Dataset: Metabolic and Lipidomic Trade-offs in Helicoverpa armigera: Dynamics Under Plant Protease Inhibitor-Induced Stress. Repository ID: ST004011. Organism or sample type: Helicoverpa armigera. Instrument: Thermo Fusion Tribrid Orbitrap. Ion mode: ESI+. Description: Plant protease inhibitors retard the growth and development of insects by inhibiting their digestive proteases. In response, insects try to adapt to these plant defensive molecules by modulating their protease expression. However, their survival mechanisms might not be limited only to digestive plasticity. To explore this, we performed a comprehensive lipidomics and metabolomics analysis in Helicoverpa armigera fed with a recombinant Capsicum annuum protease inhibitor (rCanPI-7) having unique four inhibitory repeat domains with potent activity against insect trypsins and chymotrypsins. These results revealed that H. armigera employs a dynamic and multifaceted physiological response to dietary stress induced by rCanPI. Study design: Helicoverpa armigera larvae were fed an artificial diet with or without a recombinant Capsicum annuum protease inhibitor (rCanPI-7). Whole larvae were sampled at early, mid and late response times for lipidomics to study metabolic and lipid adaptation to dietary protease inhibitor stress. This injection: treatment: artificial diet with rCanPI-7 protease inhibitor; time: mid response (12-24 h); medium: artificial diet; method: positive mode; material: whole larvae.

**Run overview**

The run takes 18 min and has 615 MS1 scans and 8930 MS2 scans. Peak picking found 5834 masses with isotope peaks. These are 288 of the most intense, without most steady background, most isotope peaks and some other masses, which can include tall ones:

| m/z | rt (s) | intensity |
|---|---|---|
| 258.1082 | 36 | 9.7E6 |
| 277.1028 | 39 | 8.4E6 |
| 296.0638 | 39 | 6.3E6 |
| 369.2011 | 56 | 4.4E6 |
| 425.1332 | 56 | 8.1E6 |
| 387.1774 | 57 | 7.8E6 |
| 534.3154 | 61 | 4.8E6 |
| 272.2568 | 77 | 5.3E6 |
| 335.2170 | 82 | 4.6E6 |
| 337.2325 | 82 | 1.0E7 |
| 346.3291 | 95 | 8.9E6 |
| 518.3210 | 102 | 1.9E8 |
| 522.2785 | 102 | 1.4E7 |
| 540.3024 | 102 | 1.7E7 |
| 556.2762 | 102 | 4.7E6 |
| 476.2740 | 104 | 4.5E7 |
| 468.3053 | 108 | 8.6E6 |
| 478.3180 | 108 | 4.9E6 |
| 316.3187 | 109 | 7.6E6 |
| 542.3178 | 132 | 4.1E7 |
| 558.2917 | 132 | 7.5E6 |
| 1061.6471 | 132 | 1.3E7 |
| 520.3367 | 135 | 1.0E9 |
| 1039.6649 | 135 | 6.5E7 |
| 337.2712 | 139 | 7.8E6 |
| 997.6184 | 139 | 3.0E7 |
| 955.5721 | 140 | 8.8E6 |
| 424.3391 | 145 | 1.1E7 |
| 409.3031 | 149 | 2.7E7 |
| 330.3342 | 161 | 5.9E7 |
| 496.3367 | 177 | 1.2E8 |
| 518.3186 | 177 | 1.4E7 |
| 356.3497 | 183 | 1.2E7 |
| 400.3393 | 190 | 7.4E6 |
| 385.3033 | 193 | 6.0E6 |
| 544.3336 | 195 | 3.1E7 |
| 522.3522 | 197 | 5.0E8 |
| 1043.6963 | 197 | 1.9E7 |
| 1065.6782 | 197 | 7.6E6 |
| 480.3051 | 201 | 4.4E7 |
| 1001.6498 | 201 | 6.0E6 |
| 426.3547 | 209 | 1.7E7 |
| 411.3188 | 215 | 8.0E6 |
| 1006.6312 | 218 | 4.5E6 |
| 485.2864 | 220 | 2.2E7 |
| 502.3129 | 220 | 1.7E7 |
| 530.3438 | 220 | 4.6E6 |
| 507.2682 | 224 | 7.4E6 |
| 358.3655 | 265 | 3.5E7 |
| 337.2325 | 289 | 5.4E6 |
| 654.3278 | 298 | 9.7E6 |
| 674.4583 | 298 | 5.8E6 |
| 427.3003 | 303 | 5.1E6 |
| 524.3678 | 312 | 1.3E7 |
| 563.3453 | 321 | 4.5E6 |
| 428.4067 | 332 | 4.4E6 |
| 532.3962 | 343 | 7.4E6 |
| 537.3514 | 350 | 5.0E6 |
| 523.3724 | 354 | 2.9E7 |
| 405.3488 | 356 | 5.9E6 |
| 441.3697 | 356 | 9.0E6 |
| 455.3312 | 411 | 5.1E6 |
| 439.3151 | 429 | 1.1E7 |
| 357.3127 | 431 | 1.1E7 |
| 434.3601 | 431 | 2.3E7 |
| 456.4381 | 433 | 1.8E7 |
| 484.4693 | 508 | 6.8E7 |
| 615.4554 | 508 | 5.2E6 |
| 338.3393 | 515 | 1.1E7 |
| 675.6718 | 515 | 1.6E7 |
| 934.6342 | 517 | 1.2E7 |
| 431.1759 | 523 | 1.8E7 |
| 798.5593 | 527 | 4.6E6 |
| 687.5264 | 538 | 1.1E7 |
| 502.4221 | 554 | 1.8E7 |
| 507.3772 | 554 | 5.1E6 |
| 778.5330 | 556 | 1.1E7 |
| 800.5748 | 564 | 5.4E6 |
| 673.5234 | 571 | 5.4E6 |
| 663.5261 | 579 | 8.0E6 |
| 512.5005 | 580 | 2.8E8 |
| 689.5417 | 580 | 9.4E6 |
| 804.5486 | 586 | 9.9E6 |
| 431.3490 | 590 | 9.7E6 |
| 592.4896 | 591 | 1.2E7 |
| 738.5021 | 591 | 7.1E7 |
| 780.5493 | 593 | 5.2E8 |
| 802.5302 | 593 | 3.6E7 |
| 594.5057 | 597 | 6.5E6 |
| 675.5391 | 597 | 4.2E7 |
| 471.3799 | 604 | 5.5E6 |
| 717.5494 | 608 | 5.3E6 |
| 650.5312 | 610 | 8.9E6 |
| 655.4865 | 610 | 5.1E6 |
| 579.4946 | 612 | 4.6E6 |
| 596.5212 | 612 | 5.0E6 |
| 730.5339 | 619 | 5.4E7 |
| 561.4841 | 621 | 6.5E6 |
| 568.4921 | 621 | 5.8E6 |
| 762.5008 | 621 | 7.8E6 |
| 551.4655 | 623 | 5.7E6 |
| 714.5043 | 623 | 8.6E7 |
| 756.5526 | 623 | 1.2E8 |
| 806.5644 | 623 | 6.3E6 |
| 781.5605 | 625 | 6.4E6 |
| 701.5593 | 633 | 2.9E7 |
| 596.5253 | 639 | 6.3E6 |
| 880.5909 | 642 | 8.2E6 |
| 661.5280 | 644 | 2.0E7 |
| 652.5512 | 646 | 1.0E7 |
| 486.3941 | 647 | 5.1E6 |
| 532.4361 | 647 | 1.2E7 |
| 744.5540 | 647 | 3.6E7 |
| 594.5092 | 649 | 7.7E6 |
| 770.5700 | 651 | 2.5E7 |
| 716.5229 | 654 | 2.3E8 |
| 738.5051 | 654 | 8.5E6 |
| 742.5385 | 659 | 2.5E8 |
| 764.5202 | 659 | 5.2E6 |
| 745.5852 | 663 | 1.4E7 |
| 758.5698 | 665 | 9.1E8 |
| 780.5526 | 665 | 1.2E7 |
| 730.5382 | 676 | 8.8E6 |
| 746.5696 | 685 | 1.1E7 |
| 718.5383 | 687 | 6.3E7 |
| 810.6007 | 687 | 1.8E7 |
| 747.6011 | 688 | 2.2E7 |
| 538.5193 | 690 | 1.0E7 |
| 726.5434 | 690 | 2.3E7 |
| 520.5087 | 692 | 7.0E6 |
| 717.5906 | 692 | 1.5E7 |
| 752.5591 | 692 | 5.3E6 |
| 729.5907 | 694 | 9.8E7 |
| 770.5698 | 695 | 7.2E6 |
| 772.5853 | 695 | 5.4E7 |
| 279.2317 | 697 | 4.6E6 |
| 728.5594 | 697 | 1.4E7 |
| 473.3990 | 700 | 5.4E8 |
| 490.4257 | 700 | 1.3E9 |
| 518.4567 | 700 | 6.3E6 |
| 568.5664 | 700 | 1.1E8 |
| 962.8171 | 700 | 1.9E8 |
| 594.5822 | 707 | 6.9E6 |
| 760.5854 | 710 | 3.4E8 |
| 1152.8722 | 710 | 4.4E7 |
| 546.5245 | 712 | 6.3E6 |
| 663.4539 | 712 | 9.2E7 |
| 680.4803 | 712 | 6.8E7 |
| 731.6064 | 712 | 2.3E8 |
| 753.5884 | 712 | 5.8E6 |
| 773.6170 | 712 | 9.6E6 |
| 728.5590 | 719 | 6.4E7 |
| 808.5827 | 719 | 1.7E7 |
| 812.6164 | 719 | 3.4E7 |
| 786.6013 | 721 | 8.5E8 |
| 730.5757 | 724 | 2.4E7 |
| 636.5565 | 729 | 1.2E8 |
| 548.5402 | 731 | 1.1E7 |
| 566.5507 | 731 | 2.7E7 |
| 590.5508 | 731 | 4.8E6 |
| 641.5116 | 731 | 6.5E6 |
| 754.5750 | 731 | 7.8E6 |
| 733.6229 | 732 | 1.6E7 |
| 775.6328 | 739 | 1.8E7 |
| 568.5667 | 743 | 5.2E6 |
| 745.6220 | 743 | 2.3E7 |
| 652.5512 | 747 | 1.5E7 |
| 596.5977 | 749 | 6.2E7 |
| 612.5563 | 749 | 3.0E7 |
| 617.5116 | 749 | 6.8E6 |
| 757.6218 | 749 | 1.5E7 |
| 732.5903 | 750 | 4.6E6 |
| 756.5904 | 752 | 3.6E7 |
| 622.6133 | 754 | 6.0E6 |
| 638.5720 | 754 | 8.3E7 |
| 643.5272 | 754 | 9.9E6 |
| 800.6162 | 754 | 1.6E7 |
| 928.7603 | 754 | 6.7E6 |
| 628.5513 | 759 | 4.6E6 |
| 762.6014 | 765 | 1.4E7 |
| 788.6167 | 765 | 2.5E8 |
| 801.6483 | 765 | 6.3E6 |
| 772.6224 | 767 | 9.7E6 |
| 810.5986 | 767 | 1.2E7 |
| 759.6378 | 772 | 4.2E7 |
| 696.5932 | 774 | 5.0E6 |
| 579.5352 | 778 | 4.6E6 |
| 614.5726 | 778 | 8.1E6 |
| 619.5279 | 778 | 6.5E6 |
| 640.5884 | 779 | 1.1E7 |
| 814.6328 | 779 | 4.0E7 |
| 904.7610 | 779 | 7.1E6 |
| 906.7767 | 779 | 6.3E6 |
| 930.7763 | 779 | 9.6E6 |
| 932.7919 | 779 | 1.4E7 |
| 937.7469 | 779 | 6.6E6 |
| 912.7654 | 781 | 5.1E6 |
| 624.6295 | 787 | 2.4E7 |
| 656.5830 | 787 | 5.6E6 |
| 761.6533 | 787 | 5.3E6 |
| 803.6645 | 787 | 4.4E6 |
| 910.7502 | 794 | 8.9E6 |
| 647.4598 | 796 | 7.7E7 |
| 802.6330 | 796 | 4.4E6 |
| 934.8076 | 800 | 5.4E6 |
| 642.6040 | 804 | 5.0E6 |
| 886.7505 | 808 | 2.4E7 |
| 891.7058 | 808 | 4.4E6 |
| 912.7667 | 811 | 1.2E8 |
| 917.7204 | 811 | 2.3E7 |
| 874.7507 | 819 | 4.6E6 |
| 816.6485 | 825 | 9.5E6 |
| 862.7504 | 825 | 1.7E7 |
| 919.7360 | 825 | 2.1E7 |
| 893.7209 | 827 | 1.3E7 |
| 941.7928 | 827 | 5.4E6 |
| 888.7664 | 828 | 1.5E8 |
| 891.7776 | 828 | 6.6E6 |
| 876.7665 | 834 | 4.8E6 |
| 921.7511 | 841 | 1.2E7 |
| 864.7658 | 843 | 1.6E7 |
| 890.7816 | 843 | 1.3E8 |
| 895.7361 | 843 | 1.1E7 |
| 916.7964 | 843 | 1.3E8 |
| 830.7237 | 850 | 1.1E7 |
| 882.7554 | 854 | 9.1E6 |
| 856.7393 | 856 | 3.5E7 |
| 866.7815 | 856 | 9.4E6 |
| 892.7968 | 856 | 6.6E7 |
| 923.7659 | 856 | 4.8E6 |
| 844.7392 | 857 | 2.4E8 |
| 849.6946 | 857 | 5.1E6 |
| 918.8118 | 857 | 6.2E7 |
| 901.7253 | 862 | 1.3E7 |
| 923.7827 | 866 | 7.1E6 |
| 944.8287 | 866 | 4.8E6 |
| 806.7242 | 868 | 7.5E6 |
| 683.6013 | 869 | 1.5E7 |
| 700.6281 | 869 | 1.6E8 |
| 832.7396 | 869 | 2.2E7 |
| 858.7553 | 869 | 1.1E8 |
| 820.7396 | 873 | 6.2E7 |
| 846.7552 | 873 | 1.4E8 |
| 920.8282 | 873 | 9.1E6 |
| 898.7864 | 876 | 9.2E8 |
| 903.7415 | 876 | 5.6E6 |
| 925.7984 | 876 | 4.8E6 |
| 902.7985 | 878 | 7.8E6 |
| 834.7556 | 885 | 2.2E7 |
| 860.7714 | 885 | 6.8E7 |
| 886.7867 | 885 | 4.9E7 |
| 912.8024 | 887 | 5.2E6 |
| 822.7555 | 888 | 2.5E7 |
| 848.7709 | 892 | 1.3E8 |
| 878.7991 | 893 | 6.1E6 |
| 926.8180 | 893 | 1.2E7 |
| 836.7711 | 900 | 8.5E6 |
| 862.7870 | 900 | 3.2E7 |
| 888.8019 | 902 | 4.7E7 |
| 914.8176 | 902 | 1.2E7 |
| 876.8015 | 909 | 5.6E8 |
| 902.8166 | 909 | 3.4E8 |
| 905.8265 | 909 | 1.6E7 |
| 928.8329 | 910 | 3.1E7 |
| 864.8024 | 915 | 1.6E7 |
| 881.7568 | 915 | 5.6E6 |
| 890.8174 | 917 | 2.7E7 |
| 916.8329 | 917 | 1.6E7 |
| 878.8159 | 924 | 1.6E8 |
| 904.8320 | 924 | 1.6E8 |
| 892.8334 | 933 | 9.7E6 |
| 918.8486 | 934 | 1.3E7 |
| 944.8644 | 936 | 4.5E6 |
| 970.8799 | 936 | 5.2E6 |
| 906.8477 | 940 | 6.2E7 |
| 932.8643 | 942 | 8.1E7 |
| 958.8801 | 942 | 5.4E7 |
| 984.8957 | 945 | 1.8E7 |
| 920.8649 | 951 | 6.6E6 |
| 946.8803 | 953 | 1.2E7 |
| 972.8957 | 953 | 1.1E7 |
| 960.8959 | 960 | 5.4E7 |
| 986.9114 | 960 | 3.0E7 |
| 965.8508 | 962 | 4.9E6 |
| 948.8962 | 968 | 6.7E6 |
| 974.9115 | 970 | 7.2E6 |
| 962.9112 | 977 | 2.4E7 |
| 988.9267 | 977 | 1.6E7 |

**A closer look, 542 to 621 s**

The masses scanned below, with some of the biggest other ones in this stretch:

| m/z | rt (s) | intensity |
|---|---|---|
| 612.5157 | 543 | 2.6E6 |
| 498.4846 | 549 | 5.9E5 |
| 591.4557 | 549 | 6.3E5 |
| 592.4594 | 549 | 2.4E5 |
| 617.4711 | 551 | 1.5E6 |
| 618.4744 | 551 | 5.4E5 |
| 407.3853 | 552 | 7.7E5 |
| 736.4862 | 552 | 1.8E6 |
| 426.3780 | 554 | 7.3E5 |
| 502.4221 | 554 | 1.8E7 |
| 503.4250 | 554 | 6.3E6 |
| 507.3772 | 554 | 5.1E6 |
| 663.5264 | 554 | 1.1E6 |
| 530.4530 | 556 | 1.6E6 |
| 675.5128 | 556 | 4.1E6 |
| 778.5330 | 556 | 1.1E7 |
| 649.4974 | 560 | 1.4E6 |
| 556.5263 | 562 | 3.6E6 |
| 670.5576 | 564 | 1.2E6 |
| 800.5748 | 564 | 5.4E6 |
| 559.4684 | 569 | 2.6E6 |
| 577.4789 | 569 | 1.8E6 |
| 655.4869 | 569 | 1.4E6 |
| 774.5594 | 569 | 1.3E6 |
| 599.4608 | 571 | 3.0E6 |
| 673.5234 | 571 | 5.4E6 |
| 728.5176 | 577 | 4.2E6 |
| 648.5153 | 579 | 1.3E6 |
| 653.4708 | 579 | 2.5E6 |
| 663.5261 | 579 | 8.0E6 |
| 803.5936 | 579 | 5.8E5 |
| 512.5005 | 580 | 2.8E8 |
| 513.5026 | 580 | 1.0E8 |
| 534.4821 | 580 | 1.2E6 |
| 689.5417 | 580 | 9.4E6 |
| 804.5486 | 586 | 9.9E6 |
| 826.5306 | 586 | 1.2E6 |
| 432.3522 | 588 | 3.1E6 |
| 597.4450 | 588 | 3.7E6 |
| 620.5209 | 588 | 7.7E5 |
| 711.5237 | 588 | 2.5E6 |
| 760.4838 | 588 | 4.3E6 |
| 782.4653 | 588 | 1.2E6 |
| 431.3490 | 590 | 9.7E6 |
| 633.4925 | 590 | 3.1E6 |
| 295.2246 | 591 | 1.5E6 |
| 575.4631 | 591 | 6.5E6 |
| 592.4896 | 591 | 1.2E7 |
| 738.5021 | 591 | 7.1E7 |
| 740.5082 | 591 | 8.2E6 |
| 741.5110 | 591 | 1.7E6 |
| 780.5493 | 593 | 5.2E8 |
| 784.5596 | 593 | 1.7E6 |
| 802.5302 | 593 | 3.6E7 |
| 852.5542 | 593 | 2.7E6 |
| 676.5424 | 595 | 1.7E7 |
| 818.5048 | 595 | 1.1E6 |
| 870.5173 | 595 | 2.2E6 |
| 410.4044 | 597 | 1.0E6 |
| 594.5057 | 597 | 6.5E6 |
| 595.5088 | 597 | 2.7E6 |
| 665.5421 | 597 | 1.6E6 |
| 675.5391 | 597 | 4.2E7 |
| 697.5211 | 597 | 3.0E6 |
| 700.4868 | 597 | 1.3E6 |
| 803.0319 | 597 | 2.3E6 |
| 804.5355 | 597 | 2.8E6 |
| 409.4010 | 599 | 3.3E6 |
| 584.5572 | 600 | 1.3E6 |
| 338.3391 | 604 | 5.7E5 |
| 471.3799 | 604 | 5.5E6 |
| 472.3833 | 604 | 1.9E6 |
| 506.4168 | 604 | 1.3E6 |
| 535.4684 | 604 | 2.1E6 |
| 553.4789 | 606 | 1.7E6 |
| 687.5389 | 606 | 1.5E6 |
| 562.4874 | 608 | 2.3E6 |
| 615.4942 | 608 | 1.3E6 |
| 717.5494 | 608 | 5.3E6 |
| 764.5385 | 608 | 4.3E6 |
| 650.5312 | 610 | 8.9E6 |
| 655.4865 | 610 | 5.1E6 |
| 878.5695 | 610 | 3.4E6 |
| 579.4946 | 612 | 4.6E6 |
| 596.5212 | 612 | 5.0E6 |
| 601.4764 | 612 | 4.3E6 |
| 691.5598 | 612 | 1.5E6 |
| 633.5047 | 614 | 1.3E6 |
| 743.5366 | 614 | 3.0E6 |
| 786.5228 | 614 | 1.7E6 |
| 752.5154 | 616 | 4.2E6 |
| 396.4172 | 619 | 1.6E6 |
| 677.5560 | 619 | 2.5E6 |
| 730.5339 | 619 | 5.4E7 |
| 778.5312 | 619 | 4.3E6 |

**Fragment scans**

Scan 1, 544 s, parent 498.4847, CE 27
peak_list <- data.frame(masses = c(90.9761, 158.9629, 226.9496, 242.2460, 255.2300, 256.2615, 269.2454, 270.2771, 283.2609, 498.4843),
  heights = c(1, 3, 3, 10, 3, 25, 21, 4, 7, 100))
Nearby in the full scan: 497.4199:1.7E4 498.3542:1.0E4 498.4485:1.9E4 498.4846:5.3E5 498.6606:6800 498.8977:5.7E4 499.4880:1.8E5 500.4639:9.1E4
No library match. Formula candidates: C31H64NO3+ 0.50.

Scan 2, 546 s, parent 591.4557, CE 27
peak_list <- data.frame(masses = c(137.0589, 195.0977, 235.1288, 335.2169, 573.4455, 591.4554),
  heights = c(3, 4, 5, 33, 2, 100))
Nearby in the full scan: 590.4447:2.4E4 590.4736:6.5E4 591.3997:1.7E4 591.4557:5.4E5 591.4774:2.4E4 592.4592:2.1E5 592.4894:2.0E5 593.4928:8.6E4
C34H64NaO6+; most likely C34H64O6 as [M+Na]+. No structure assigned. Class: Fatty Acyls. This ion alone may not settle the call.
Annotated peaks: 591.4554: C34H64NaO6+ precursor; 573.4455: C34H62NaO5+ (loss of H2O); 335.2169: C18H32NaO4+; 235.1288: C12H20NaO3+; 195.0977: C9H16NaO3+; 137.0589: C8H9O2+

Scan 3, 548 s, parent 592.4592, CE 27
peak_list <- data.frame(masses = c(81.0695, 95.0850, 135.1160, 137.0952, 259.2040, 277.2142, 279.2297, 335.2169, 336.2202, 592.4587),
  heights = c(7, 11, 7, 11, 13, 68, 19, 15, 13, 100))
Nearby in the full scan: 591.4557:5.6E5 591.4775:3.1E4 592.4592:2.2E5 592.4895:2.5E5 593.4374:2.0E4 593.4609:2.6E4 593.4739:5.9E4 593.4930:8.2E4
Tentative composition C35H62NO6+. This ion alone may not settle the call. The spectrum may be mixed.
Annotated peaks: 592.4587: C35H62NO6+ precursor; 335.2169: C20H31O4+; 279.2297: C18H31O2+; 277.2142: C18H29O2+; 259.2040: C18H27O+; 137.0952: C9H13O+; 135.1160: C10H15+; 95.0850: C7H11+; 81.0695: C6H9+

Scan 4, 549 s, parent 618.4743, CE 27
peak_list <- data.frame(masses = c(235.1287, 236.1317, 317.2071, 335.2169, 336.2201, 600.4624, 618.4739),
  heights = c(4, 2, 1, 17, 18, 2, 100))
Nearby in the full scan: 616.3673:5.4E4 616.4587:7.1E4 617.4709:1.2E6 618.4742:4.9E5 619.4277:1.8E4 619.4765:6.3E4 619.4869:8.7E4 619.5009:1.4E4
Ion formula C36H66NaO6+; adduct and structure open. The selected precursor is its M+1 isotope peak.

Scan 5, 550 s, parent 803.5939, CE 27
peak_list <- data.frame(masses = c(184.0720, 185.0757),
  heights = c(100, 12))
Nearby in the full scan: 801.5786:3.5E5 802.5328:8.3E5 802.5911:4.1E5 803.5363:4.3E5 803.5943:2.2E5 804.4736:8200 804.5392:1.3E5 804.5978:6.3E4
Likely the lipid PC 36:2;O (C44H84NO9P, [M+H]+). The selected precursor is its M+1 isotope peak. The spectrum may be mixed.

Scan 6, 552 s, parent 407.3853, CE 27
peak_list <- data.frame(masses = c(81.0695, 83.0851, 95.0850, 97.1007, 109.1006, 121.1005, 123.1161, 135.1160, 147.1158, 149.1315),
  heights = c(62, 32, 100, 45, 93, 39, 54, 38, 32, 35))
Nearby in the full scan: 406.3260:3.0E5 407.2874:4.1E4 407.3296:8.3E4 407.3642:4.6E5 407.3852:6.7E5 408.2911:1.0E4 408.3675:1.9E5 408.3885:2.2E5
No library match. Formula candidates: C27H51O2+ 0.41. Low-mass fragments fit 149.1315 C11H17+, 147.1158 C11H15+, 135.1160 C10H15+, 123.1161 C9H15+, 121.1005 C9H13+, 109.1006 C8H13+, 97.1007 C7H13+, 95.0850 C7H11+, 83.0851 C6H11+, 81.0695 C6H9+.

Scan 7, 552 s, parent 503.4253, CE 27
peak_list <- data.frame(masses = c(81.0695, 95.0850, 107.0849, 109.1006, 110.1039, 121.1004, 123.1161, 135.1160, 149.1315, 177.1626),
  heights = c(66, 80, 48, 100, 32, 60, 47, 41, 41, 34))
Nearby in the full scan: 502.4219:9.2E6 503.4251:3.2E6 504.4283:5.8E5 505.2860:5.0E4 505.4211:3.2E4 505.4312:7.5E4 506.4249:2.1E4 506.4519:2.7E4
C32H56NO3+; most likely C32H52O3 as [M+NH4]+. No structure assigned. The selected precursor is its M+1 isotope peak.

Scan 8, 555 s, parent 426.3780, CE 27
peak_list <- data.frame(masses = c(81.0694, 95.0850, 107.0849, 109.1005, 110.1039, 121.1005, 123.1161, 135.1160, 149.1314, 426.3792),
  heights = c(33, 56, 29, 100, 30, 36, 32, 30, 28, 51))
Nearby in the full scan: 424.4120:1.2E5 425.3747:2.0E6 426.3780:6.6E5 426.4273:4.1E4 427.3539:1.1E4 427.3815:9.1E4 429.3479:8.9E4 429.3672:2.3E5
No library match. No confident formula. Low-mass fragments fit 149.1314 C11H17+, 135.1160 C10H15+, 123.1161 C9H15+, 121.1005 C9H13+, 109.1005 C8H13+, 107.0849 C8H11+, 95.0850 C7H11+, 81.0694 C6H9+.

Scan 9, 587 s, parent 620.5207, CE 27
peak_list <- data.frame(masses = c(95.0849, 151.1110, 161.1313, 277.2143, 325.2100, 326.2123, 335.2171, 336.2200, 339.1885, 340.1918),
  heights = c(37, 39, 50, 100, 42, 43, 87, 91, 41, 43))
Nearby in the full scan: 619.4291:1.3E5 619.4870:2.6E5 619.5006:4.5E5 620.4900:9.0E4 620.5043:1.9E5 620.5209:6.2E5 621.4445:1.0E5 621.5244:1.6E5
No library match. No confident formula. Low-mass fragments fit 95.0849 C7H11+.

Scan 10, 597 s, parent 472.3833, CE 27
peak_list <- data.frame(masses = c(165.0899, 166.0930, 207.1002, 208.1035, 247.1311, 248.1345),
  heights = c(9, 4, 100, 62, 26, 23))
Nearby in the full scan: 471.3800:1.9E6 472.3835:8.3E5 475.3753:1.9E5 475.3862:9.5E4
Tentative composition C31H51O3+. The selected precursor is its M+1 isotope peak.

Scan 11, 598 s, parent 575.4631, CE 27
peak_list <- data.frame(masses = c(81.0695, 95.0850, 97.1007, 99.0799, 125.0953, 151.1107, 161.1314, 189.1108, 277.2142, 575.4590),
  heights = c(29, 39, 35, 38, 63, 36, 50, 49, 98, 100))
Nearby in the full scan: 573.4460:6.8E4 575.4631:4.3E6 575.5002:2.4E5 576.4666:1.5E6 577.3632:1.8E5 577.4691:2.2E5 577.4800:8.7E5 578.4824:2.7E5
Tentative composition C34H64NaO5+. This ion alone may not settle the call.
Annotated peaks: 575.4590: C34H64NaO5+ precursor; 189.1108: C9H17O4+; 161.1314: C12H17+; 151.1107: C10H15O+; 125.0953: C8H13O+; 99.0799: C6H11O+; 97.1007: C7H13+; 95.0850: C7H11+; 81.0695: C6H9+

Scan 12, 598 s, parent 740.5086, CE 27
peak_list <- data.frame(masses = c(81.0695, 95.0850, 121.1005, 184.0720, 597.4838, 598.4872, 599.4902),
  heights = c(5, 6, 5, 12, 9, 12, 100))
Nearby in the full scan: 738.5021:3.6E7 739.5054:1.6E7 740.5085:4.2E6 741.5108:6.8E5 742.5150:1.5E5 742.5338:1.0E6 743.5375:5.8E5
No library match. Formula candidates: C44H70NO8+ 0.14. Neutral losses: C2H8NO4P to 599.4902. Low-mass fragments fit 95.0850 C7H11+, 81.0695 C6H9+.

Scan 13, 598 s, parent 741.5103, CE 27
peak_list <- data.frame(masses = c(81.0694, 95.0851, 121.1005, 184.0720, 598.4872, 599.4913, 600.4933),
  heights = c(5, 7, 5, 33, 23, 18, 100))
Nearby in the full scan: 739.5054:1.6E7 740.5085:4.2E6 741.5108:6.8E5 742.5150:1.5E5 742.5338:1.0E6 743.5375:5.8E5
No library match. No confident formula. Low-mass fragments fit 95.0851 C7H11+, 81.0694 C6H9+.

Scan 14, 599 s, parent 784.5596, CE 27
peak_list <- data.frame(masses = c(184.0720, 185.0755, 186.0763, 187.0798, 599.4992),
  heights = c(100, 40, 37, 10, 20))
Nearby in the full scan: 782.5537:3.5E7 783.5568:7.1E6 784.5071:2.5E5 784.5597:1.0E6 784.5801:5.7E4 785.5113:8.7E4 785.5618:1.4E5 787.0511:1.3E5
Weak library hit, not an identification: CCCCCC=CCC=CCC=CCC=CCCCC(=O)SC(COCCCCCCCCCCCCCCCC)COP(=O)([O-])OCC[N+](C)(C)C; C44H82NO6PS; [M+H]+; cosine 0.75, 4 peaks. No confident formula.

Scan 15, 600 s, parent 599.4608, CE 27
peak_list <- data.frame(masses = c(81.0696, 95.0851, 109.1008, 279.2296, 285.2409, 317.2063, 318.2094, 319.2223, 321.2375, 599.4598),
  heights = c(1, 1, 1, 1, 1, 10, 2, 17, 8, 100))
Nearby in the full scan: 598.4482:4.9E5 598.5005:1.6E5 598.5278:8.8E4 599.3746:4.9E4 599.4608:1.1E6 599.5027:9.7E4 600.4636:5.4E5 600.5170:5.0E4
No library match. No confident formula. Low-mass fragments fit 95.0851 C7H11+.

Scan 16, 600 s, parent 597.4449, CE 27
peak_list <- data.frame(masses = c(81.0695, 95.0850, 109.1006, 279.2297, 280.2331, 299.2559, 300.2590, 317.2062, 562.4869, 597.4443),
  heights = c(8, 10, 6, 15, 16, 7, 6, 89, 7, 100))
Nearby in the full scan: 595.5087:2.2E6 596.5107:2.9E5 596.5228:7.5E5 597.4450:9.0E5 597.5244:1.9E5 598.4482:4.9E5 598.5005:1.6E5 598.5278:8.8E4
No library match. No confident formula. Low-mass fragments fit 109.1006 C8H13+, 95.0850 C7H11+, 81.0695 C6H9+.

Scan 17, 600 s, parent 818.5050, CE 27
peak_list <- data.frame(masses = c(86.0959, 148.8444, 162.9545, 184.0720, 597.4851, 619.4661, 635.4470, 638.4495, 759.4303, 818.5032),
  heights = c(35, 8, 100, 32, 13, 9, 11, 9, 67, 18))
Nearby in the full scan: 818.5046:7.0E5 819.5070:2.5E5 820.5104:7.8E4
Tentatively the lipid PC 36:5 (C44H78NO8P, [M+K]+). This ion alone may not settle the call.
Annotated peaks: 818.5032: C44H78KNO8P+ precursor; 759.4303: C41H69KO8P+ (loss of C3H9N); 162.9545: C2H5KO4P+; 86.0959: C5H12N+

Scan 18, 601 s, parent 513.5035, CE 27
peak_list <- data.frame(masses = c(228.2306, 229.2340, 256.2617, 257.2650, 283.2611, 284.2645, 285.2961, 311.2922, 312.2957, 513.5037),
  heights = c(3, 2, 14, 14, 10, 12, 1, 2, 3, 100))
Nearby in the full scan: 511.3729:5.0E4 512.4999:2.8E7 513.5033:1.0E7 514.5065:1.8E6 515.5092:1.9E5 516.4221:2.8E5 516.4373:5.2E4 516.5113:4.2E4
Ion formula C32H66NO3+; adduct and structure open. The selected precursor is its M+1 isotope peak.

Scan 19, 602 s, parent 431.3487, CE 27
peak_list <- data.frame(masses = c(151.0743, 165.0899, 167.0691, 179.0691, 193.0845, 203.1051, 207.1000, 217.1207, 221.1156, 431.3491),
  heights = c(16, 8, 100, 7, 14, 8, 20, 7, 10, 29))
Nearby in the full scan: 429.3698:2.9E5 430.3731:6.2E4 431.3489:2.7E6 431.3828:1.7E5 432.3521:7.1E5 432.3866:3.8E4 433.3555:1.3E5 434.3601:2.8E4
C28H47O3+; most likely C28H46O3 as [M+H]+. No structure assigned. Class: Prenol lipids.
Annotated peaks: 431.3491: C28H47O3+ precursor; 221.1156: C13H17O3+; 217.1207: C14H17O2+; 207.1000: C12H15O3+; 203.1051: C13H15O2+; 193.0845: C11H13O3+; 179.0691: C10H11O3+; 167.0691: C9H11O3+; 165.0899: C10H13O2+; 151.0743: C9H11O2+
Possible structures for C28H46O3 [M+H]+ (probability): CC(=CCC1=C(O)C(C)=C(C)C(=O)C1=O)CCCC(C)CCCC(C)CCCC(C)C: 25%; CC1=C(C)C2=C(CCC(C)(CCCC(C)CCCC(C)CCCC(C)C)O2)C(=O)C1=O: 19%; 2-hexadecyl-2,7,8-trimethyl-3,4-dihydrochromene-5,6-dione, CCCCCCCCCCCCCCCCC1(C)CCC2=C(O1)C(C)=C(C)C(=O)C2=O: 3%; other: 53%

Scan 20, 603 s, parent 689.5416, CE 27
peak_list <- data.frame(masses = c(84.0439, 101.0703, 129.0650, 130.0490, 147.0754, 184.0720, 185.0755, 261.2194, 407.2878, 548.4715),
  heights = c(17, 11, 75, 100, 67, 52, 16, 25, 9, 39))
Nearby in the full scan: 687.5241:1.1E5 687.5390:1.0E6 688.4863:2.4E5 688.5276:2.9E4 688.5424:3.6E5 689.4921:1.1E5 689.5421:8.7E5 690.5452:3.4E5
Tentatively the lipid SM 33:2;O2 (C38H75N2O6P, [M+H]+). The selected precursor is its M+2 isotope peak.

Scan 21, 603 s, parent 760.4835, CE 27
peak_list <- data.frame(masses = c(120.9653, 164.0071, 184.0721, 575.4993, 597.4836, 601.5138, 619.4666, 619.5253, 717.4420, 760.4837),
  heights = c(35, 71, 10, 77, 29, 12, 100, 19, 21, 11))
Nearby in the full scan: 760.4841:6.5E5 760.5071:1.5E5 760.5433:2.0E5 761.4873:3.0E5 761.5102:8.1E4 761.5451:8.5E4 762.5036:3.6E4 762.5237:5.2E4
Tentative composition C41H72NNaO8P+. This scan alone may not settle the call.
Annotated peaks: 760.4837: C41H72NNaO8P+ precursor; 717.4420: C39H67NaO8P+ (loss of C2H5N); 164.0071: C2H8NNaO4P+

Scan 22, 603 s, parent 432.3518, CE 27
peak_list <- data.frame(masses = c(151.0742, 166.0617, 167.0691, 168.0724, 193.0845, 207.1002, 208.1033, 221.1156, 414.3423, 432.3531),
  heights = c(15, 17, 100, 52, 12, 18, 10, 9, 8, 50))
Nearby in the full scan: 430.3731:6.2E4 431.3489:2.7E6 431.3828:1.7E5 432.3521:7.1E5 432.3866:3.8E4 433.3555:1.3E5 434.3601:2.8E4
Tentative composition C28H47O3+. The selected precursor is its M+1 isotope peak.

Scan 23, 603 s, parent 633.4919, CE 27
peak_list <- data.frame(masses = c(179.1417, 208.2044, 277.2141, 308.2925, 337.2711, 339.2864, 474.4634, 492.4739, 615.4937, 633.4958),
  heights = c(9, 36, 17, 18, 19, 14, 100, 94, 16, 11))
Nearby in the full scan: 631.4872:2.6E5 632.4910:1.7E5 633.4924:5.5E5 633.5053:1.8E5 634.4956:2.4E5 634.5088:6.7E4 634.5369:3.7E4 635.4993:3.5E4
Likely the lipid PE-Cer 32:1;O2 (C34H69N2O6P, [M+H]+).
Annotated peaks: 633.4958: C34H70N2O6P+ precursor; 492.4739: C32H62NO2+; 474.4634: C32H60NO+; 339.2864: C21H39O3+; 337.2711: C21H37O3+; 308.2925: C20H38NO+; 277.2141: C18H29O2+; 208.2044: C14H26N+; 179.1417: C12H19O+

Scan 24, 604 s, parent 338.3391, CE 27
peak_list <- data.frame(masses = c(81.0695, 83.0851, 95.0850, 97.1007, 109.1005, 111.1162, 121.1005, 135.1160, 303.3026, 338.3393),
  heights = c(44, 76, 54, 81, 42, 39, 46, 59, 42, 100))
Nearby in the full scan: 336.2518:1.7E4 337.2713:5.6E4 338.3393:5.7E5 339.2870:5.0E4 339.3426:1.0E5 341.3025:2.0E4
C22H44NO+; most likely C22H43NO as [M+H]+. No structure assigned. Class: Fatty Acyls.
Annotated peaks: 338.3393: C22H44NO+ precursor; 303.3026: C22H39+ (loss of H2O + NH3); 135.1160: C10H15+; 121.1005: C9H13+; 111.1162: C8H15+; 109.1005: C8H13+; 97.1007: C7H13+; 95.0850: C7H11+; 83.0851: C6H11+; 81.0695: C6H9+

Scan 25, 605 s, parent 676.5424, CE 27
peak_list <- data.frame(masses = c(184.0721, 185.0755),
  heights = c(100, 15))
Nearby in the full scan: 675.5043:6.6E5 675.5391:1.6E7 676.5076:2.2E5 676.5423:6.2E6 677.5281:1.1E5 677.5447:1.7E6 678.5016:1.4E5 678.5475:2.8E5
Tentatively the lipid SM 32:1;O2 (C37H75N2O6P, [M+H]+). The selected precursor is its M+1 isotope peak.

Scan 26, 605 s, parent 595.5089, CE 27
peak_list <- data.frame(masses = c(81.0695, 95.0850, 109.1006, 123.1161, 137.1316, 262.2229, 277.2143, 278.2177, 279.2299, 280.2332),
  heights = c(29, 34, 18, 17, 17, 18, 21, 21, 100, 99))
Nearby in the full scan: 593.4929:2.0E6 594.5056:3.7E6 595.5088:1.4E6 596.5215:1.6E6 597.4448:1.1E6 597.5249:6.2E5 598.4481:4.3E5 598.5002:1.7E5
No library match. No confident formula. Low-mass fragments fit 137.1316 C10H17+, 123.1161 C9H15+, 109.1006 C8H13+, 95.0850 C7H11+, 81.0695 C6H9+.

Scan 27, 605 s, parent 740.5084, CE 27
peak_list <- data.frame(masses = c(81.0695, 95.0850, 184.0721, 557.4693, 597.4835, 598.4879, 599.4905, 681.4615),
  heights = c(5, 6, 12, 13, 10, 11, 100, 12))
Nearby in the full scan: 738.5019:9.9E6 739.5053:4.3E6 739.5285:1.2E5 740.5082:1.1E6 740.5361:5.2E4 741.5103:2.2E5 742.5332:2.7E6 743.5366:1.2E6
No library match. Formula candidates: C44H70NO8+ 0.17. Neutral losses: C2H8NO4P to 599.4905. Low-mass fragments fit 95.0850 C7H11+.

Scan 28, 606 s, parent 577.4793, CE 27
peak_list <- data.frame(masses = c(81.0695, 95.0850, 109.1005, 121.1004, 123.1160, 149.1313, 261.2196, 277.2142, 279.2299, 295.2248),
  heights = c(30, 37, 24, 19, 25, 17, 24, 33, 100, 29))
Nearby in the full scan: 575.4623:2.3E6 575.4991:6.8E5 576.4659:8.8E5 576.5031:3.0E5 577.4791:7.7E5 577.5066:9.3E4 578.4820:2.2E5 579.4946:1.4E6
Tentative composition C36H65O5+.
Annotated peaks: 295.2248: C18H31O3+; 279.2299: C18H31O2+; 277.2142: C18H29O2+; 261.2196: C18H29O+; 149.1313: C11H17+; 123.1160: C9H15+; 121.1004: C9H13+; 109.1005: C8H13+; 95.0850: C7H11+; 81.0695: C6H9+

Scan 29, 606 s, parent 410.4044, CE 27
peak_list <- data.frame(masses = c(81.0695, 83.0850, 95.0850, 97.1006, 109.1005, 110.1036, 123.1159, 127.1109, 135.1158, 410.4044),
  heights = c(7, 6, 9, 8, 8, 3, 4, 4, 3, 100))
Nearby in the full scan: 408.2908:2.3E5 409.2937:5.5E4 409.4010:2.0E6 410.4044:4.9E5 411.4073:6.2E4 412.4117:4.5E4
C27H53O2+; most likely C27H52O2 as [M+H]+. No structure assigned. The selected precursor is its M+1 isotope peak.

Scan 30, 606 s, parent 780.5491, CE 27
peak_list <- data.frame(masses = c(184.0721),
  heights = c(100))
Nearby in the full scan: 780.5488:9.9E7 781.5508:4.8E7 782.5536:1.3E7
Appears at about the same time as scan 17, and together they fit one molecule, C44H78NO8P, as [M+K]+ there and [M+H]+ here. Likely the lipid PC 36:5 (C44H78NO8P, [M+H]+). This ion alone may not settle the call.
Annotated peaks: 184.0721: C5H15NO4P+

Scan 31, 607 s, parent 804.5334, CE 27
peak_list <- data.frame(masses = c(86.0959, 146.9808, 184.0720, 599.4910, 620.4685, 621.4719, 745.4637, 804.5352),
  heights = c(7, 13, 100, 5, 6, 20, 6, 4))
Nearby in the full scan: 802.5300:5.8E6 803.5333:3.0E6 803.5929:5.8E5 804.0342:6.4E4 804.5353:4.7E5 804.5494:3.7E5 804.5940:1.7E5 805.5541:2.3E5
Tentative composition C44H78NNaO8P+. The selected precursor is its M+2 isotope peak. The spectrum may be mixed.

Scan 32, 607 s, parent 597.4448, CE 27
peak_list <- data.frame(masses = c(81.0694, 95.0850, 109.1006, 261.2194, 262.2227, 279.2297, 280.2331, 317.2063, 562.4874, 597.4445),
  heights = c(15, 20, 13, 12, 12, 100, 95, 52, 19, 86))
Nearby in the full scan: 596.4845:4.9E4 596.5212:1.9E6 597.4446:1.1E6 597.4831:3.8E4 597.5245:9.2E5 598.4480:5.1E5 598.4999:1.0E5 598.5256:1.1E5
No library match. No confident formula. Low-mass fragments fit 109.1006 C8H13+, 95.0850 C7H11+, 81.0694 C6H9+.

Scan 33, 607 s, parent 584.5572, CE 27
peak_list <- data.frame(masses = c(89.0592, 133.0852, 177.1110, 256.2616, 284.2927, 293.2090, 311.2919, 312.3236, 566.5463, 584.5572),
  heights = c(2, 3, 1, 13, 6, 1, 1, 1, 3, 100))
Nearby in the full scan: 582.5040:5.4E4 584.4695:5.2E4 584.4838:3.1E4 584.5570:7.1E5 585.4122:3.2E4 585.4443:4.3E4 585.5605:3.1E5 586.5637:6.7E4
Likely the lipid Cer 36:0;O3 (C36H73NO4, [M+H]+).
Annotated peaks: 584.5572: C36H74NO4+ precursor; 566.5463: C36H72NO3+ (loss of H2O); 312.3236: C20H42NO+; 311.2919: C20H39O2+; 284.2927: C18H38NO+; 256.2616: C16H34NO+

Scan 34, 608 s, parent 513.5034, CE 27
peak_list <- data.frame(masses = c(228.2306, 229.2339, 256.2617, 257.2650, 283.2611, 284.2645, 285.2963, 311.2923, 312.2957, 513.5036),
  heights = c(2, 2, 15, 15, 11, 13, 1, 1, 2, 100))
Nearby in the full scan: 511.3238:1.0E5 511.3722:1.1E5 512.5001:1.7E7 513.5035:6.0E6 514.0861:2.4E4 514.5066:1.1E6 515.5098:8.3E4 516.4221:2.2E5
Ion formula C32H66NO3+; adduct and structure open. The selected precursor is its M+1 isotope peak.

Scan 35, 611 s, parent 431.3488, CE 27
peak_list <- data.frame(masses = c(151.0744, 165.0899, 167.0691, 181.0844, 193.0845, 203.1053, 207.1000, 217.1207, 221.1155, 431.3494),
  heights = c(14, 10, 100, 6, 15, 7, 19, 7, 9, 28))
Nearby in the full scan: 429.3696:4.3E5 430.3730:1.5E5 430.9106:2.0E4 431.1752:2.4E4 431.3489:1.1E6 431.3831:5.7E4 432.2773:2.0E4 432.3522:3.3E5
C28H47O3+; most likely C28H46O3 as [M+H]+. No structure assigned. Class: Prenol lipids.
Annotated peaks: 431.3494: C28H47O3+ precursor; 221.1155: C13H17O3+; 217.1207: C14H17O2+; 207.1000: C12H15O3+; 203.1053: C13H15O2+; 193.0845: C11H13O3+; 181.0844: C10H13O3+; 167.0691: C9H11O3+; 165.0899: C10H13O2+; 151.0744: C9H11O2+
Possible structures for C28H46O3 [M+H]+ (probability): CC(=CCC1=C(O)C(C)=C(C)C(=O)C1=O)CCCC(C)CCCC(C)CCCC(C)C: 25%; CC1=C(C)C2=C(CCC(C)(CCCC(C)CCCC(C)CCCC(C)C)O2)C(=O)C1=O: 19%; 2-hexadecyl-2,7,8-trimethyl-3,4-dihydrochromene-5,6-dione, CCCCCCCCCCCCCCCCC1(C)CCC2=C(O1)C(C)=C(C)C(=O)C2=O: 3%; other: 53%

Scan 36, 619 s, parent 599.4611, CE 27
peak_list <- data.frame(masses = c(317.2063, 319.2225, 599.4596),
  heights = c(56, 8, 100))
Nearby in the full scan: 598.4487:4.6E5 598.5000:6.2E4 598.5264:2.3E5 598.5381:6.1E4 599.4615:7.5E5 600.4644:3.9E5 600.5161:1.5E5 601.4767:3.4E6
This mass peaks at the same time as that of scan 28, and the two masses fit one molecule, C36H64O5, as [M+H]+ there and [M+Na]+ here. So this ion is probably C36H64NaO5+.
Annotated peaks: 599.4596: C36H64NaO5+ precursor; 317.2063: C18H30NaO3+

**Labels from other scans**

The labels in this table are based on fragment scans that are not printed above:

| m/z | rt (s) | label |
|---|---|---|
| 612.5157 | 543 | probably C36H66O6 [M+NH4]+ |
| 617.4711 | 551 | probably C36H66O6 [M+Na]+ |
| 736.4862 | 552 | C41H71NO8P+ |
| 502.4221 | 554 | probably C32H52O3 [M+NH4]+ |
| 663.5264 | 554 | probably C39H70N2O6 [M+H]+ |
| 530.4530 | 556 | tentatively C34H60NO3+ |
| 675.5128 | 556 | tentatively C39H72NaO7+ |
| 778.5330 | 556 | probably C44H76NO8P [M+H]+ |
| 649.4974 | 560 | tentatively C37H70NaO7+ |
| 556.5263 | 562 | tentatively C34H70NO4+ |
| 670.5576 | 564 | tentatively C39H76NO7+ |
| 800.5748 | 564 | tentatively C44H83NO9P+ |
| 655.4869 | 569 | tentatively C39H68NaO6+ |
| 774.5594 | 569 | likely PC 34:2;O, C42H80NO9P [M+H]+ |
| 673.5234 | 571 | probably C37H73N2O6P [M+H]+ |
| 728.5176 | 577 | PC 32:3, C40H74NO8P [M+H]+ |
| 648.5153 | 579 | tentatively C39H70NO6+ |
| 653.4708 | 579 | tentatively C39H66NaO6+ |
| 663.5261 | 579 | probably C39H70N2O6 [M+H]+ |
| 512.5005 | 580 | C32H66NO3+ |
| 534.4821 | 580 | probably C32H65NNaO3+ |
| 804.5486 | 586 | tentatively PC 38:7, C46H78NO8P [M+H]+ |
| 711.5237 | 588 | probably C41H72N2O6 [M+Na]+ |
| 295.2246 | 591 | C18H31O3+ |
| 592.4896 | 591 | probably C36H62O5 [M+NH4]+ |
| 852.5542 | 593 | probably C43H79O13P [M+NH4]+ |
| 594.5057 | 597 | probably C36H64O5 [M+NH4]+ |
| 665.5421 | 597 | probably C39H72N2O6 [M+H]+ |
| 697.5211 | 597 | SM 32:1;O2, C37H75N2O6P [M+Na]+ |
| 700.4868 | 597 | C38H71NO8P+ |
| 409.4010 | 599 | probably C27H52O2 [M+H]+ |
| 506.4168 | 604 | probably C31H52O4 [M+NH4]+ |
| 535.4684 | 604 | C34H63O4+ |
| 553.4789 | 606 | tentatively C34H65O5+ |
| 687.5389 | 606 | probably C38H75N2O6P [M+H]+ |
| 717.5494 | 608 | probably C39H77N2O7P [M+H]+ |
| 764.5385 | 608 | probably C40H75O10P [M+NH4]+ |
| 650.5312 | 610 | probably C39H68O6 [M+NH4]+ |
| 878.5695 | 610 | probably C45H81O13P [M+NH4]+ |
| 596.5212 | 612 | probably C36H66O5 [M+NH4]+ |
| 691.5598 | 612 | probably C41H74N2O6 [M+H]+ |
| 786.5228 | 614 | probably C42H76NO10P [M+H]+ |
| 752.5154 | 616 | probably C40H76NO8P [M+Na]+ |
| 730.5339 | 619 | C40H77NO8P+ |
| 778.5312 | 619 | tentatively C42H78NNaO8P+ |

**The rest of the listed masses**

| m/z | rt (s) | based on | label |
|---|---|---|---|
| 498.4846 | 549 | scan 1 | not assigned |
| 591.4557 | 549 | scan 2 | probably C34H64O6 [M+Na]+ |
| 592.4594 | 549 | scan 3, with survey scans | probably an isotope peak of 591.4557, and not the ion that its scan alone suggests |
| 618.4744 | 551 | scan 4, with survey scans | probably an isotope peak of 617.4711 |
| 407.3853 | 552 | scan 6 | not assigned |
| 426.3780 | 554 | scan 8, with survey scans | probably an isotope peak of 425.3747 |
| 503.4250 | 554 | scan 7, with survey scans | probably an isotope peak of 502.4221 |
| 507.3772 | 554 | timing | probably [M+Na]+ of the molecule that gives 502.4221 (C32H52O3) |
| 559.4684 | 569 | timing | probably [M+H-H2O]+ of the molecule that gives 577.4789 (tentatively C36H64O5) |
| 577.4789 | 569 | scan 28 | tentatively C36H65O5+, which with 599.4608 and 559.4684 fits [M+H]+ of C36H64O5 |
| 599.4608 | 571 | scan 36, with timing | probably [M+Na]+ of the molecule that gives 577.4789 (tentatively C36H64O5) |
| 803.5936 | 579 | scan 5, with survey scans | probably an isotope peak of 802.5890 |
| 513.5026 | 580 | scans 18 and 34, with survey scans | probably an isotope peak of 512.5005 |
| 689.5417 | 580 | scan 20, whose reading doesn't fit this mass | not assigned |
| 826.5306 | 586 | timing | probably [M+Na]+ of the molecule that gives 804.5486 (tentatively PC 38:7) |
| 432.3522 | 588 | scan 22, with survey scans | probably an isotope peak of 431.3490 |
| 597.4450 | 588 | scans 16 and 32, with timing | probably [M+Na]+ of the molecule that gives 592.4896 (C36H62O5) |
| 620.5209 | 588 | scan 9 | not assigned |
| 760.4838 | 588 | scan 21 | tentatively C41H72NNaO8P+, which with 738.5021 and 782.4653 fits [M+Na]+ of C41H72NO8P |
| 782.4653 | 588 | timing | probably [M+2Na-H]+ of the molecule that gives 760.4838 (tentatively C41H72NO8P) |
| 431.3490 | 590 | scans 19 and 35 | probably C28H46O3 [M+H]+ |
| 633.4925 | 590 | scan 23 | likely PE-Cer 32:1;O2, C34H69N2O6P [M+H]+ |
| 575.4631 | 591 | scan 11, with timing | tentatively C34H64NaO5+, though it may just be [M+H]+ of the molecule that gives 592.4896 (C36H62O5) |
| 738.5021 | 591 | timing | probably [M+H]+ of the molecule that gives 760.4838 (tentatively C41H72NO8P) |
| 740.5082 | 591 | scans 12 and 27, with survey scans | probably an isotope peak of 738.5021 |
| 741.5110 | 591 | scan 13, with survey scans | probably an isotope peak of 738.5021 |
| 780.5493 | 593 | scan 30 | likely PC 36:5, C44H78NO8P [M+H]+ |
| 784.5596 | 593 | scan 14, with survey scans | probably an isotope peak of 780.5493 |
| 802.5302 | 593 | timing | probably [M+Na]+ of the molecule that gives 780.5493 (likely PC 36:5) |
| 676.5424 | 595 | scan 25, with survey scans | probably an isotope peak of 675.5391 |
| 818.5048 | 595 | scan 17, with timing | probably [M+K]+ of the molecule that gives 780.5493 (likely PC 36:5) |
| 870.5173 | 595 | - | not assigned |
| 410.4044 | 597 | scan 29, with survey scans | probably an isotope peak of 409.4010 |
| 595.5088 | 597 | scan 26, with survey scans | probably an isotope peak of 594.5057 |
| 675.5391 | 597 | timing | probably [M+H]+ of the molecule that gives 697.5211 (SM 32:1;O2) |
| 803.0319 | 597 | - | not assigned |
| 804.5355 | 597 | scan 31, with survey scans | probably an isotope peak of 802.5302 |
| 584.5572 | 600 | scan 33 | likely Cer 36:0;O3, C36H73NO4 [M+H]+ |
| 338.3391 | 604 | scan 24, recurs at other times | probably C22H43NO [M+H]+ (perhaps background, or a peak's tail) |
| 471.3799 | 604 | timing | probably [M+H-H2O]+ of the molecule that gives 506.4168 (C31H52O4) |
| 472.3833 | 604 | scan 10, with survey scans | probably an isotope peak of 471.3799 |
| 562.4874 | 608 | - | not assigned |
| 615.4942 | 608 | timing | probably [M+H-H2O]+ of the molecule that gives 650.5312 (C39H68O6) |
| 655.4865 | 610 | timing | probably [M+Na]+ of the molecule that gives 650.5312 (C39H68O6) |
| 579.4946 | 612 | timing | probably [M+H]+ of the molecule that gives 596.5212 (C36H66O5) |
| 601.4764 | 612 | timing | probably [M+Na]+ of the molecule that gives 596.5212 (C36H66O5) |
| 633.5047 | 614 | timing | probably [M+H]+ of the molecule that gives 650.5312 (C39H68O6) |
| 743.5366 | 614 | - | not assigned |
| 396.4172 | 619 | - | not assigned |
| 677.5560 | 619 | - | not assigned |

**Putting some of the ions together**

- At 554 s, 2 masses probably come from one molecule, C32H52O3: 502.4221 [M+NH4]+ and 507.3772 [M+Na]+.
- At 569 s, 3 masses probably come from one molecule, C36H64O5: 577.4789 [M+H]+, 599.4608 [M+Na]+ and 559.4684 [M+H-H2O]+.
- At 586 s, 2 masses probably come from one molecule, tentatively PC 38:7 (C46H78NO8P): 804.5486 [M+H]+ and 826.5306 [M+Na]+.
- At 588 s, 3 masses probably come from one molecule, C41H72NO8P: 760.4838 [M+Na]+, 738.5021 [M+H]+ and 782.4653 [M+2Na-H]+.
- At 591 s, 2 masses probably come from one molecule, C36H62O5: 592.4896 [M+NH4]+ and 597.4450 [M+Na]+.
- At 593 s, 3 masses probably come from one molecule, likely PC 36:5 (C44H78NO8P): 780.5493 [M+H]+, 802.5302 [M+Na]+ and 818.5048 [M+K]+.
- At 597 s, 2 masses probably come from one molecule, SM 32:1;O2 (C37H75N2O6P): 697.5211 [M+Na]+ and 675.5391 [M+H]+.
- At 604 s, 2 masses probably come from one molecule, C31H52O4: 506.4168 [M+NH4]+ and 471.3799 [M+H-H2O]+.
- At 610 s, 4 masses probably come from one molecule, C39H68O6: 650.5312 [M+NH4]+, 633.5047 [M+H]+, 655.4865 [M+Na]+ and 615.4942 [M+H-H2O]+.
- At 612 s, 3 masses probably come from one molecule, C36H66O5: 596.5212 [M+NH4]+, 579.4946 [M+H]+ and 601.4764 [M+Na]+.